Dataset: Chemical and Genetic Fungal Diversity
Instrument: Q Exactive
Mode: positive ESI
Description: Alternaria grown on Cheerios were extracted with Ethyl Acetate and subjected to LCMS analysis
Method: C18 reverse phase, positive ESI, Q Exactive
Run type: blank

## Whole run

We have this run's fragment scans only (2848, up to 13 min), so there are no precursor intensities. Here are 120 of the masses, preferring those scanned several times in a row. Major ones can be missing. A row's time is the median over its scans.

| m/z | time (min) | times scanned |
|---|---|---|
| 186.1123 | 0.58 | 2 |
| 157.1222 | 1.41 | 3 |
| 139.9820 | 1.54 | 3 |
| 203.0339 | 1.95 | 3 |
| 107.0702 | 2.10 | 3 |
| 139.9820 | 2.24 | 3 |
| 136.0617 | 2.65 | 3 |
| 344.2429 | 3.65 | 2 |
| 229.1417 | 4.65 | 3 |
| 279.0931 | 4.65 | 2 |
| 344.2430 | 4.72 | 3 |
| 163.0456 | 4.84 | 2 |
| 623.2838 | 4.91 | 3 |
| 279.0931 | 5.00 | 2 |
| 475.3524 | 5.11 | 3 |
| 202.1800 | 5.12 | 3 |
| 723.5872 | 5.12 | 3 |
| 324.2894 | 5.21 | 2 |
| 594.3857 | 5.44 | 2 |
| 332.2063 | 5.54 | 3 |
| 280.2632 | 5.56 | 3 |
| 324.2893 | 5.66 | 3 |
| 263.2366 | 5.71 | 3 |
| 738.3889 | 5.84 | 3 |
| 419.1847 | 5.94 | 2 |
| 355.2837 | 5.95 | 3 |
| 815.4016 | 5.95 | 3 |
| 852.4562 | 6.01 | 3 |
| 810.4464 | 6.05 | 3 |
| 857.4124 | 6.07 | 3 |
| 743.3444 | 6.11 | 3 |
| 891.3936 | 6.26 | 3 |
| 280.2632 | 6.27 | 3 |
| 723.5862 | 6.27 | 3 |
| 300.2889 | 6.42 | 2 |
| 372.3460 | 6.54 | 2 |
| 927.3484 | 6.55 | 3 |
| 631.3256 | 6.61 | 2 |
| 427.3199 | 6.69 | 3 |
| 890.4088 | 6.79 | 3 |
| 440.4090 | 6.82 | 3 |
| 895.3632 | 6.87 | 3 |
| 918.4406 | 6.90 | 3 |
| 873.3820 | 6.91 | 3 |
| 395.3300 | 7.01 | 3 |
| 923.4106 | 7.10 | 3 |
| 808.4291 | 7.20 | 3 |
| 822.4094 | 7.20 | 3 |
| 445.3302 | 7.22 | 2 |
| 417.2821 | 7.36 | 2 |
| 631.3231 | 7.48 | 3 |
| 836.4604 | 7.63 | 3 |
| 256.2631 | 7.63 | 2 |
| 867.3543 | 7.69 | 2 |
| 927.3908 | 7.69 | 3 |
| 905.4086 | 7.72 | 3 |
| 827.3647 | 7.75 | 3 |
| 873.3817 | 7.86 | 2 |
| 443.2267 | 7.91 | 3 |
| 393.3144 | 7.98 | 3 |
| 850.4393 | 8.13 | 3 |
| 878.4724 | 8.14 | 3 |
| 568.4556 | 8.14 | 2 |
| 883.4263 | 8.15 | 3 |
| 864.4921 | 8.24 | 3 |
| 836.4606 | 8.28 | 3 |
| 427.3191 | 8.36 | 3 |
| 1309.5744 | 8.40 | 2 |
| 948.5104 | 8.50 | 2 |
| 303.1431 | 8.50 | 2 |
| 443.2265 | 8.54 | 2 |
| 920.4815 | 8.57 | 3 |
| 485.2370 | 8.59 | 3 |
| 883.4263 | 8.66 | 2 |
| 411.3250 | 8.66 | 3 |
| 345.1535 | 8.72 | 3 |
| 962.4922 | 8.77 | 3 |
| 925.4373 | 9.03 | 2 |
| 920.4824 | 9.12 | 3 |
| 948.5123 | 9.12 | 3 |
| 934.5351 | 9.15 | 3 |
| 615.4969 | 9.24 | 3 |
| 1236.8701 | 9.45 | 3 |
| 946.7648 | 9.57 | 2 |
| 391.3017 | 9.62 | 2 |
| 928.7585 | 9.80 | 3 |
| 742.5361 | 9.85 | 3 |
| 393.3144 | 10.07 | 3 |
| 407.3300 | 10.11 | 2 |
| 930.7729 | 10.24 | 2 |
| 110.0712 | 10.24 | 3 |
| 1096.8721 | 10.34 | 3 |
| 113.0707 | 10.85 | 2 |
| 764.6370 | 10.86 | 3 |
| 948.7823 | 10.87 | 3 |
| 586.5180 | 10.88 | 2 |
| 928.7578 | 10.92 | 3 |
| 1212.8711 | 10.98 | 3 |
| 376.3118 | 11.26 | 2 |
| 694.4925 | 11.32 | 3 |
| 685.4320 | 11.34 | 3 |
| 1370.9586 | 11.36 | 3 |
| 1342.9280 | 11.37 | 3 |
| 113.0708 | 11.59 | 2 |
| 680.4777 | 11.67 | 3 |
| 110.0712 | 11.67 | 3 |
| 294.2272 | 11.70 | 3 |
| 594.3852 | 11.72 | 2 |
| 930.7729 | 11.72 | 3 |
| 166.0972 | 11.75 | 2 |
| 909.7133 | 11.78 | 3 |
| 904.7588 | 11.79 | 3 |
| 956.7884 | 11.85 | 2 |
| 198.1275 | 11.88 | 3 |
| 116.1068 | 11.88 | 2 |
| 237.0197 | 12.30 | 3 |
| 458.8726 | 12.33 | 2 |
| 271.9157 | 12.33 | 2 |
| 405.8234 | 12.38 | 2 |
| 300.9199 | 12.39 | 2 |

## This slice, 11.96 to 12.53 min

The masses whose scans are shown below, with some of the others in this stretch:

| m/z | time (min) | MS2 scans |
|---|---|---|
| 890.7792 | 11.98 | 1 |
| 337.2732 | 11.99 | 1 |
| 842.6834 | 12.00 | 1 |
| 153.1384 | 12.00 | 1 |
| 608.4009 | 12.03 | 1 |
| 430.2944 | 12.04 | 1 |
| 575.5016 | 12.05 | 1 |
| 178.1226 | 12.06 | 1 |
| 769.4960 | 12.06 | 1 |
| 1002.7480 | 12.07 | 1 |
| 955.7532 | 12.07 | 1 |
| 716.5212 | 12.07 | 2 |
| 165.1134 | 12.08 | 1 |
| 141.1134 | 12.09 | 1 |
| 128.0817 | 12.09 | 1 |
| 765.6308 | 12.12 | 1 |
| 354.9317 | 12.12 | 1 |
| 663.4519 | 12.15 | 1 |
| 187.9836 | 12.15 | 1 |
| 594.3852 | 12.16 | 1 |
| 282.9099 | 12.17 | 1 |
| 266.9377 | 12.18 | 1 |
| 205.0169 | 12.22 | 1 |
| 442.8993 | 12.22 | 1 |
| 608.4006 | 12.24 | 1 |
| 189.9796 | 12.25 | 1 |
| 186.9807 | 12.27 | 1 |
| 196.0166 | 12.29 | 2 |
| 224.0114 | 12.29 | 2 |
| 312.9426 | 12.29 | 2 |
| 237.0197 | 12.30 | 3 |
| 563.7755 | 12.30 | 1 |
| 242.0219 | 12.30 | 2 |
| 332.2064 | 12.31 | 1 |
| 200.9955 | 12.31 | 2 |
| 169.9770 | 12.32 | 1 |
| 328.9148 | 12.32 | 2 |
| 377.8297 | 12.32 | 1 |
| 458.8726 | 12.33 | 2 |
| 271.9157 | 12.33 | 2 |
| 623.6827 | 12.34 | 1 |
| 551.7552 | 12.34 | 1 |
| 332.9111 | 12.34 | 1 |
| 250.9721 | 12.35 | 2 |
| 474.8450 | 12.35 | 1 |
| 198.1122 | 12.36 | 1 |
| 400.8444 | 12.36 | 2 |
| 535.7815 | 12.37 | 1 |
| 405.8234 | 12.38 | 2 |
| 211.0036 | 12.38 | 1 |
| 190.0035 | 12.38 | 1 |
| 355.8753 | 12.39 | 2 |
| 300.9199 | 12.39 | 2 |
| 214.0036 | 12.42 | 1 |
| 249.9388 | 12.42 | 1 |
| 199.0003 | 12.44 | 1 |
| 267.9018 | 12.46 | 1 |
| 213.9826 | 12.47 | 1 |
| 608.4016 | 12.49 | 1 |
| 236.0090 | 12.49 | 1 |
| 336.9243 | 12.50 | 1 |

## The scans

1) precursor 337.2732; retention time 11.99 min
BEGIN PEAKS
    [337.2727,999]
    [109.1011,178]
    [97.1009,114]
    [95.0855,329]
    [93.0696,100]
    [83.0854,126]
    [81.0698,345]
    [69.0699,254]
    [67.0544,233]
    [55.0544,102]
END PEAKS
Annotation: Ion formula C21H37O3+; adduct and structure open.

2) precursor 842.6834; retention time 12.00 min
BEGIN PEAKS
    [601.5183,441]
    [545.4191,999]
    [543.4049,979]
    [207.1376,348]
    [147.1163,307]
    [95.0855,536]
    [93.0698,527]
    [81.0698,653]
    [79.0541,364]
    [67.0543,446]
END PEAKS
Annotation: Peaks explained: 545.4191 C34H57O5+, 543.4049 C34H55O5+, 95.0855 C7H11+, 81.0698 C6H9+. C52H92NO7+; most likely C52H88O7 as [M+NH4]+. No structure assigned.

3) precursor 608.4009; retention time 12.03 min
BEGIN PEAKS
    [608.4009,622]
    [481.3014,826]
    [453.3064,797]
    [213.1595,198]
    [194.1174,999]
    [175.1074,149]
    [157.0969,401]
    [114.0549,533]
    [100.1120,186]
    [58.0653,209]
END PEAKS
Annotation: C31H54N5O7+; most likely C31H53N5O7 as [M+H]+. No structure assigned. Class: Peptidomimetics.
Chance of each structure for C31H53N5O7 [M+H]+: CCC(C)C1NC(=O)C2CCCN2C(=O)C(C(C)CC)OC(=O)CCNC(=O)C(C)N(C)C(=O)C(C(C)CC)N(C)C1=O (0.07); CCC(C)C1N=C(O)C2CCCN2C(=O)C(CC(C)C)OC(=O)CCN=C(O)C(C)N(C)C(=O)C(C(C)CC)N(C)C1=O (0.06); something else (0.87)

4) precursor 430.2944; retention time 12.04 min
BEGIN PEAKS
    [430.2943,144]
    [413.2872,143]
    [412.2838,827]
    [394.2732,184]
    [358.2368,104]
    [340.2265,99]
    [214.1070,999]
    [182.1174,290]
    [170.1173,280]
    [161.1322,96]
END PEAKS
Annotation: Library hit: Cn1c(O)c(C(=O)C2C3C(C)CC(C)CC3C=CC2C2(C)OC2C)c(O)c1C(C)CC; C26H39NO4; [M+H]+.

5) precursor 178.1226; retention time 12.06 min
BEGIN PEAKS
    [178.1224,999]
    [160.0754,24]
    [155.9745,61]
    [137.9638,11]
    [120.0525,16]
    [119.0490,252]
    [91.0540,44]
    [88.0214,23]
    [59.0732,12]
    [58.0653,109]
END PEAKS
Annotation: Ion formula C11H16NO+; adduct and structure open.
Chance of each structure for C11H16NO [M]+: (3-formylphenyl)methyl-trimethylazanium, C[N+](C)(C)Cc1cccc(C=O)c1 (0.20); (2-formylphenyl)methyl-trimethylazanium, C[N+](C)(C)Cc1ccccc1C=O (0.20); trimethyl(phenacyl)azanium, C[N+](C)(C)CC(=O)c1ccccc1 (0.16); (4-formylphenyl)methyl-trimethylazanium, C[N+](C)(C)Cc1ccc(C=O)cc1 (0.04); something else (0.40)

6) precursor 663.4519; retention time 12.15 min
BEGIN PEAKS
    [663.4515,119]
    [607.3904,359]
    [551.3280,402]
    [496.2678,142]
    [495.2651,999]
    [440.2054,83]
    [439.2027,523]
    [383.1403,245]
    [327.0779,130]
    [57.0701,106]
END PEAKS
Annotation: Neutral formula C42H63O4P ([M+H]+); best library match Tris(2,4-di-tert-butylphenyl)phosphate, SMILES CC(C)(C)c1ccc(OP(=O)(Oc2ccc(C(C)(C)C)cc2C(C)(C)C)Oc2ccc(C(C)(C)C)cc2C(C)(C)C)c(C(C)(C)C)c1. (Organic acids and derivatives > Organic phosphoric acids and derivatives)

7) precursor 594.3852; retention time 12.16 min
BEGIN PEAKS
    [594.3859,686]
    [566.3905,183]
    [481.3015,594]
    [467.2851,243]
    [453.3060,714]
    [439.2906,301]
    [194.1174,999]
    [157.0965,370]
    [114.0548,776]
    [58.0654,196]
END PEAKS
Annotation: Assigned ions: 481.3015 C24H41N4O6+, 453.3060 C23H41N4O5+, 439.2906 C22H39N4O5+, 194.1174 C11H16NO2+, 157.0965 C7H13N2O2+, 114.0548 C5H8NO2+. C30H52N5O7+; most likely C30H51N5O7 as [M+H]+. No structure assigned. Class: Peptidomimetics.

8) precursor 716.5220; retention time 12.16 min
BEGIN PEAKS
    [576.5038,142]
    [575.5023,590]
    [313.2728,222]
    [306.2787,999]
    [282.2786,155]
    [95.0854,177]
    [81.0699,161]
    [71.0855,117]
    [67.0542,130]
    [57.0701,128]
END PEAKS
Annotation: phosphatidylethanolamine; PE 34:2; C39H74NO8P; [M+H]+.

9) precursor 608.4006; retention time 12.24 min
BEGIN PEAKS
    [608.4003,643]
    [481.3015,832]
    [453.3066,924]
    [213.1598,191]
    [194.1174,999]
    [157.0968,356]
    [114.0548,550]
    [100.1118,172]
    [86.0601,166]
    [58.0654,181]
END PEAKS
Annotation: C31H54N5O7+; most likely C31H53N5O7 as [M+H]+. No structure assigned. Class: Peptidomimetics.
Chance of each structure for C31H53N5O7 [M+H]+: CCC(C)C1NC(=O)C2CCCN2C(=O)C(C(C)CC)OC(=O)CCNC(=O)C(C)N(C)C(=O)C(C(C)CC)N(C)C1=O (0.07); CCC(C)C1N=C(O)C2CCCN2C(=O)C(CC(C)C)OC(=O)CCN=C(O)C(C)N(C)C(=O)C(C(C)CC)N(C)C1=O (0.06); something else (0.87)

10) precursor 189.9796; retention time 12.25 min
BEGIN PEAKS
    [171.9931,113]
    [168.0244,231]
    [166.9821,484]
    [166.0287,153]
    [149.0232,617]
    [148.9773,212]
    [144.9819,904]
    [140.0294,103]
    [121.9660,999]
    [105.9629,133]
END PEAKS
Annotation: Likely inorganic or metal-containing ion.

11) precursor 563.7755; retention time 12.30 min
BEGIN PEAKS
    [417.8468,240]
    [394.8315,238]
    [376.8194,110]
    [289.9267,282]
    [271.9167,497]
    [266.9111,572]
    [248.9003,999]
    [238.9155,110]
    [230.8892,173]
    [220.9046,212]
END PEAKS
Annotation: Likely inorganic or metal-containing ion.

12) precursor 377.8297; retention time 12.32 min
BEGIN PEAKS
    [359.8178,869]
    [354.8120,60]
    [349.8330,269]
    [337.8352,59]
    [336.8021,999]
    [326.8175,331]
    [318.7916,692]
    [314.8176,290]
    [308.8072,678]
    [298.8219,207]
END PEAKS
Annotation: Likely inorganic or metal-containing ion.

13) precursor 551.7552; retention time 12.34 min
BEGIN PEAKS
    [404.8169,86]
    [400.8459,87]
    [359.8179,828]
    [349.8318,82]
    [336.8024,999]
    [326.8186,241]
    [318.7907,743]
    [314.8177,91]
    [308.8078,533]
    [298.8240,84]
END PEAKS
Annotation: Likely inorganic or metal-containing ion.

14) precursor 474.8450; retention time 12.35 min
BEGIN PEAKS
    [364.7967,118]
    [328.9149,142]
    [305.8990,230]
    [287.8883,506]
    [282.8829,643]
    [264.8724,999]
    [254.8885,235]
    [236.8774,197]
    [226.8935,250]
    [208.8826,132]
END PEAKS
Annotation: Likely inorganic or metal-containing ion.

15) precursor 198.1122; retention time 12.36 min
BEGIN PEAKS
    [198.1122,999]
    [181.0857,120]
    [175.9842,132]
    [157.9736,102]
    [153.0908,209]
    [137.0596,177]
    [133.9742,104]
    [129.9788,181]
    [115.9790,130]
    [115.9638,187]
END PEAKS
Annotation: Mass differences fit NH3 to 181.0857, CH3NO to 153.0908. Peaks explained: 181.0857 C10H13O3+, 153.0908 C9H13O2+, 137.0596 C8H9O2+. Ion formula C10H16NO3+; adduct and structure open.

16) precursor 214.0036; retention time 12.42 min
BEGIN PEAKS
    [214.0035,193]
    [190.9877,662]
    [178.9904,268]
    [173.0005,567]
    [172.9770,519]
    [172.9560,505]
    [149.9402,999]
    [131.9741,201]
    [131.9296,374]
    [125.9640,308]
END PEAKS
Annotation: Likely inorganic or metal-containing ion.

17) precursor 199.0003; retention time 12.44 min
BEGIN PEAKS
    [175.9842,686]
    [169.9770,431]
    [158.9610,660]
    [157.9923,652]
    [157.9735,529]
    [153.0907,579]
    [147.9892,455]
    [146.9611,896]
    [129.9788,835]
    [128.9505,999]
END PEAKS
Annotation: Likely inorganic or metal-containing ion.

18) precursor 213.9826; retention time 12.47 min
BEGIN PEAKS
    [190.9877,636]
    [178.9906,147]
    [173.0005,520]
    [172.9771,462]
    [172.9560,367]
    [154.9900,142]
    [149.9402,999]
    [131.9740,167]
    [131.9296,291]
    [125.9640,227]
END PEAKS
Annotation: Likely inorganic or metal-containing ion.

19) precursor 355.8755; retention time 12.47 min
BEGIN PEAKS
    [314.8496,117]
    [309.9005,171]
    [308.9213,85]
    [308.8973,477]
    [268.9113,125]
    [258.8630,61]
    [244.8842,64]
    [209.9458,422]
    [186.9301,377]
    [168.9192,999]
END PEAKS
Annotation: Likely inorganic or metal-containing ion.

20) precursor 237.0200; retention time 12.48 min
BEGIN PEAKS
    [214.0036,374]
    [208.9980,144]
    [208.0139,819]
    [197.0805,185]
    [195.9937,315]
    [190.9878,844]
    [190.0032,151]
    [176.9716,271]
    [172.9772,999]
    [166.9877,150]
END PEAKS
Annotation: Likely iron adduct ion: FeC8H11N3O2+. A better scan would help confirm this.

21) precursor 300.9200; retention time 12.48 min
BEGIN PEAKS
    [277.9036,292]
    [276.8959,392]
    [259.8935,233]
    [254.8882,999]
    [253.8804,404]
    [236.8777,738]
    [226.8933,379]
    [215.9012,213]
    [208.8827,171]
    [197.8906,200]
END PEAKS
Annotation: Likely inorganic or metal-containing ion.

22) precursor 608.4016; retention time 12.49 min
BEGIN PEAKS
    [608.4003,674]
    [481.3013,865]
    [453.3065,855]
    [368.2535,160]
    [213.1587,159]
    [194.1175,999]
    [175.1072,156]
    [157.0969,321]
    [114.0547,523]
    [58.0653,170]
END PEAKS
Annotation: C31H54N5O7+; most likely C31H53N5O7 as [M+H]+. No structure assigned. Class: Peptidomimetics.
Chance of each structure for C31H53N5O7 [M+H]+: CCC(C)C1NC(=O)C2CCCN2C(=O)C(C(C)CC)OC(=O)CCNC(=O)C(C)N(C)C(=O)C(C(C)CC)N(C)C1=O (0.07); CCC(C)C1N=C(O)C2CCCN2C(=O)C(CC(C)C)OC(=O)CCN=C(O)C(C)N(C)C(=O)C(C(C)CC)N(C)C1=O (0.06); something else (0.87)

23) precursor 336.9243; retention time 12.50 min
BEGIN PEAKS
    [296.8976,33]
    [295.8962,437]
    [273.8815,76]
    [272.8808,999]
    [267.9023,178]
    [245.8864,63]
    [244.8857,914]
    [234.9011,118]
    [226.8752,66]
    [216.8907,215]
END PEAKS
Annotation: Likely inorganic or metal-containing ion.

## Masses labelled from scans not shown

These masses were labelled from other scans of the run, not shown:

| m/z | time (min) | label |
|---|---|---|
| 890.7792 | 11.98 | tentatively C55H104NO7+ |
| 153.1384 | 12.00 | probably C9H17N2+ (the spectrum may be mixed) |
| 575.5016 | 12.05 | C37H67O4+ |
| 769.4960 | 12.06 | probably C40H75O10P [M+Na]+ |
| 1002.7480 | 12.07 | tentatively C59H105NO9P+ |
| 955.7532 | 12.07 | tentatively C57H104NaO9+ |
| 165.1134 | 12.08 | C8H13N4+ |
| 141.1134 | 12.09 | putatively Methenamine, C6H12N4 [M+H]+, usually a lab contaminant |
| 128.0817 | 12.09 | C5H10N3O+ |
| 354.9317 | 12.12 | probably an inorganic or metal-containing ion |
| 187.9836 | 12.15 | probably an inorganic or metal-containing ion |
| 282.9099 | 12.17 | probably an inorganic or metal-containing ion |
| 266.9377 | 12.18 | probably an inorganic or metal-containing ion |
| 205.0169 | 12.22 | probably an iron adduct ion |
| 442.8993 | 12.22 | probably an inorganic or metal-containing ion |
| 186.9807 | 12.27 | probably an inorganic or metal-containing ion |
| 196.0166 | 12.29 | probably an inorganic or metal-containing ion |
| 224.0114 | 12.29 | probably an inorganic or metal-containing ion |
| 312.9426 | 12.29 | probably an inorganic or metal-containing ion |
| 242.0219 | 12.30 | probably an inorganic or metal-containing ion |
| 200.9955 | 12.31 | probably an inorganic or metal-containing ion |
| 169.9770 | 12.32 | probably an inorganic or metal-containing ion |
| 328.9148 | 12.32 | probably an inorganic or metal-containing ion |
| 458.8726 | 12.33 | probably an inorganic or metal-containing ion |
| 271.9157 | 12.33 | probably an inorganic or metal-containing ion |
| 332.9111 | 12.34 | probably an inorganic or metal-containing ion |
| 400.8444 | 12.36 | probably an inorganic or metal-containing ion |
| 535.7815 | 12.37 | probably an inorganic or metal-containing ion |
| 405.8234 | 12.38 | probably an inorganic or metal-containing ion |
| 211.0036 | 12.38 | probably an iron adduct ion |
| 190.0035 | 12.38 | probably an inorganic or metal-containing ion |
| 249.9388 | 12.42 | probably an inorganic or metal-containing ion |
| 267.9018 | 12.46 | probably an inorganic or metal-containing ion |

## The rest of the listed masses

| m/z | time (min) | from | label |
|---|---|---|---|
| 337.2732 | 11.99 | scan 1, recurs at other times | C21H37O3+ (perhaps background, or a peak's tail) |
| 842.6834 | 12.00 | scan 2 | probably C52H88O7 [M+NH4]+ |
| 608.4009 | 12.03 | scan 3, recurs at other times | probably C31H53N5O7 [M+H]+ (perhaps background, or a peak's tail) |
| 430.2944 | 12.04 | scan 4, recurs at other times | putatively CCC(C)c1c(O)c(C(=O)C2C3C(C)CC(C)CC3C=CC2C2(C)OC2C)c(O)n1C, C26H39NO4 [M+H]+ (perhaps background, or a peak's tail) |
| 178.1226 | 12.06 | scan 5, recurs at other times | C11H16NO+ (perhaps background, or a peak's tail) |
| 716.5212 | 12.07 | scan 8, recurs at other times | PE 34:2, C39H74NO8P [M+H]+ (perhaps background, or a peak's tail) |
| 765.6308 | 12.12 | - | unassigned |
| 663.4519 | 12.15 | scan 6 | putatively Tris(2,4-di-tert-butylphenyl)phosphate, C42H63O4P [M+H]+, usually a lab contaminant |
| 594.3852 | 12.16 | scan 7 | probably C30H51N5O7 [M+H]+ |
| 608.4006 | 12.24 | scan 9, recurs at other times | probably C31H53N5O7 [M+H]+ (perhaps background, or a peak's tail) |
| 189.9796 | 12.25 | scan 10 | probably an inorganic or metal-containing ion |
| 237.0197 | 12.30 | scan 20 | probably an iron adduct ion |
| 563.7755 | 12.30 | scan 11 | probably an inorganic or metal-containing ion |
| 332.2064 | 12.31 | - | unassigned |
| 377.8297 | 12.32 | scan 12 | probably an inorganic or metal-containing ion |
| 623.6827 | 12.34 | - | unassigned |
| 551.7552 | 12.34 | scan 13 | probably an inorganic or metal-containing ion |
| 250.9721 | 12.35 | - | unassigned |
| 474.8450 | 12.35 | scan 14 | probably an inorganic or metal-containing ion |
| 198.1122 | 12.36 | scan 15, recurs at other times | probably C10H16NO3+ (perhaps background, or a peak's tail) |
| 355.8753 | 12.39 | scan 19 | probably an inorganic or metal-containing ion |
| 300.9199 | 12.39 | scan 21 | probably an inorganic or metal-containing ion |
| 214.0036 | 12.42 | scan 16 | probably an inorganic or metal-containing ion |
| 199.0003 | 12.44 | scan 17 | probably an inorganic or metal-containing ion |
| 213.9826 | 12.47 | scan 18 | probably an inorganic or metal-containing ion |
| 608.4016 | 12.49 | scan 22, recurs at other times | probably C31H53N5O7 [M+H]+ (perhaps background, or a peak's tail) |
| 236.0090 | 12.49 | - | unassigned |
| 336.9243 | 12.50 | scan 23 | probably an inorganic or metal-containing ion |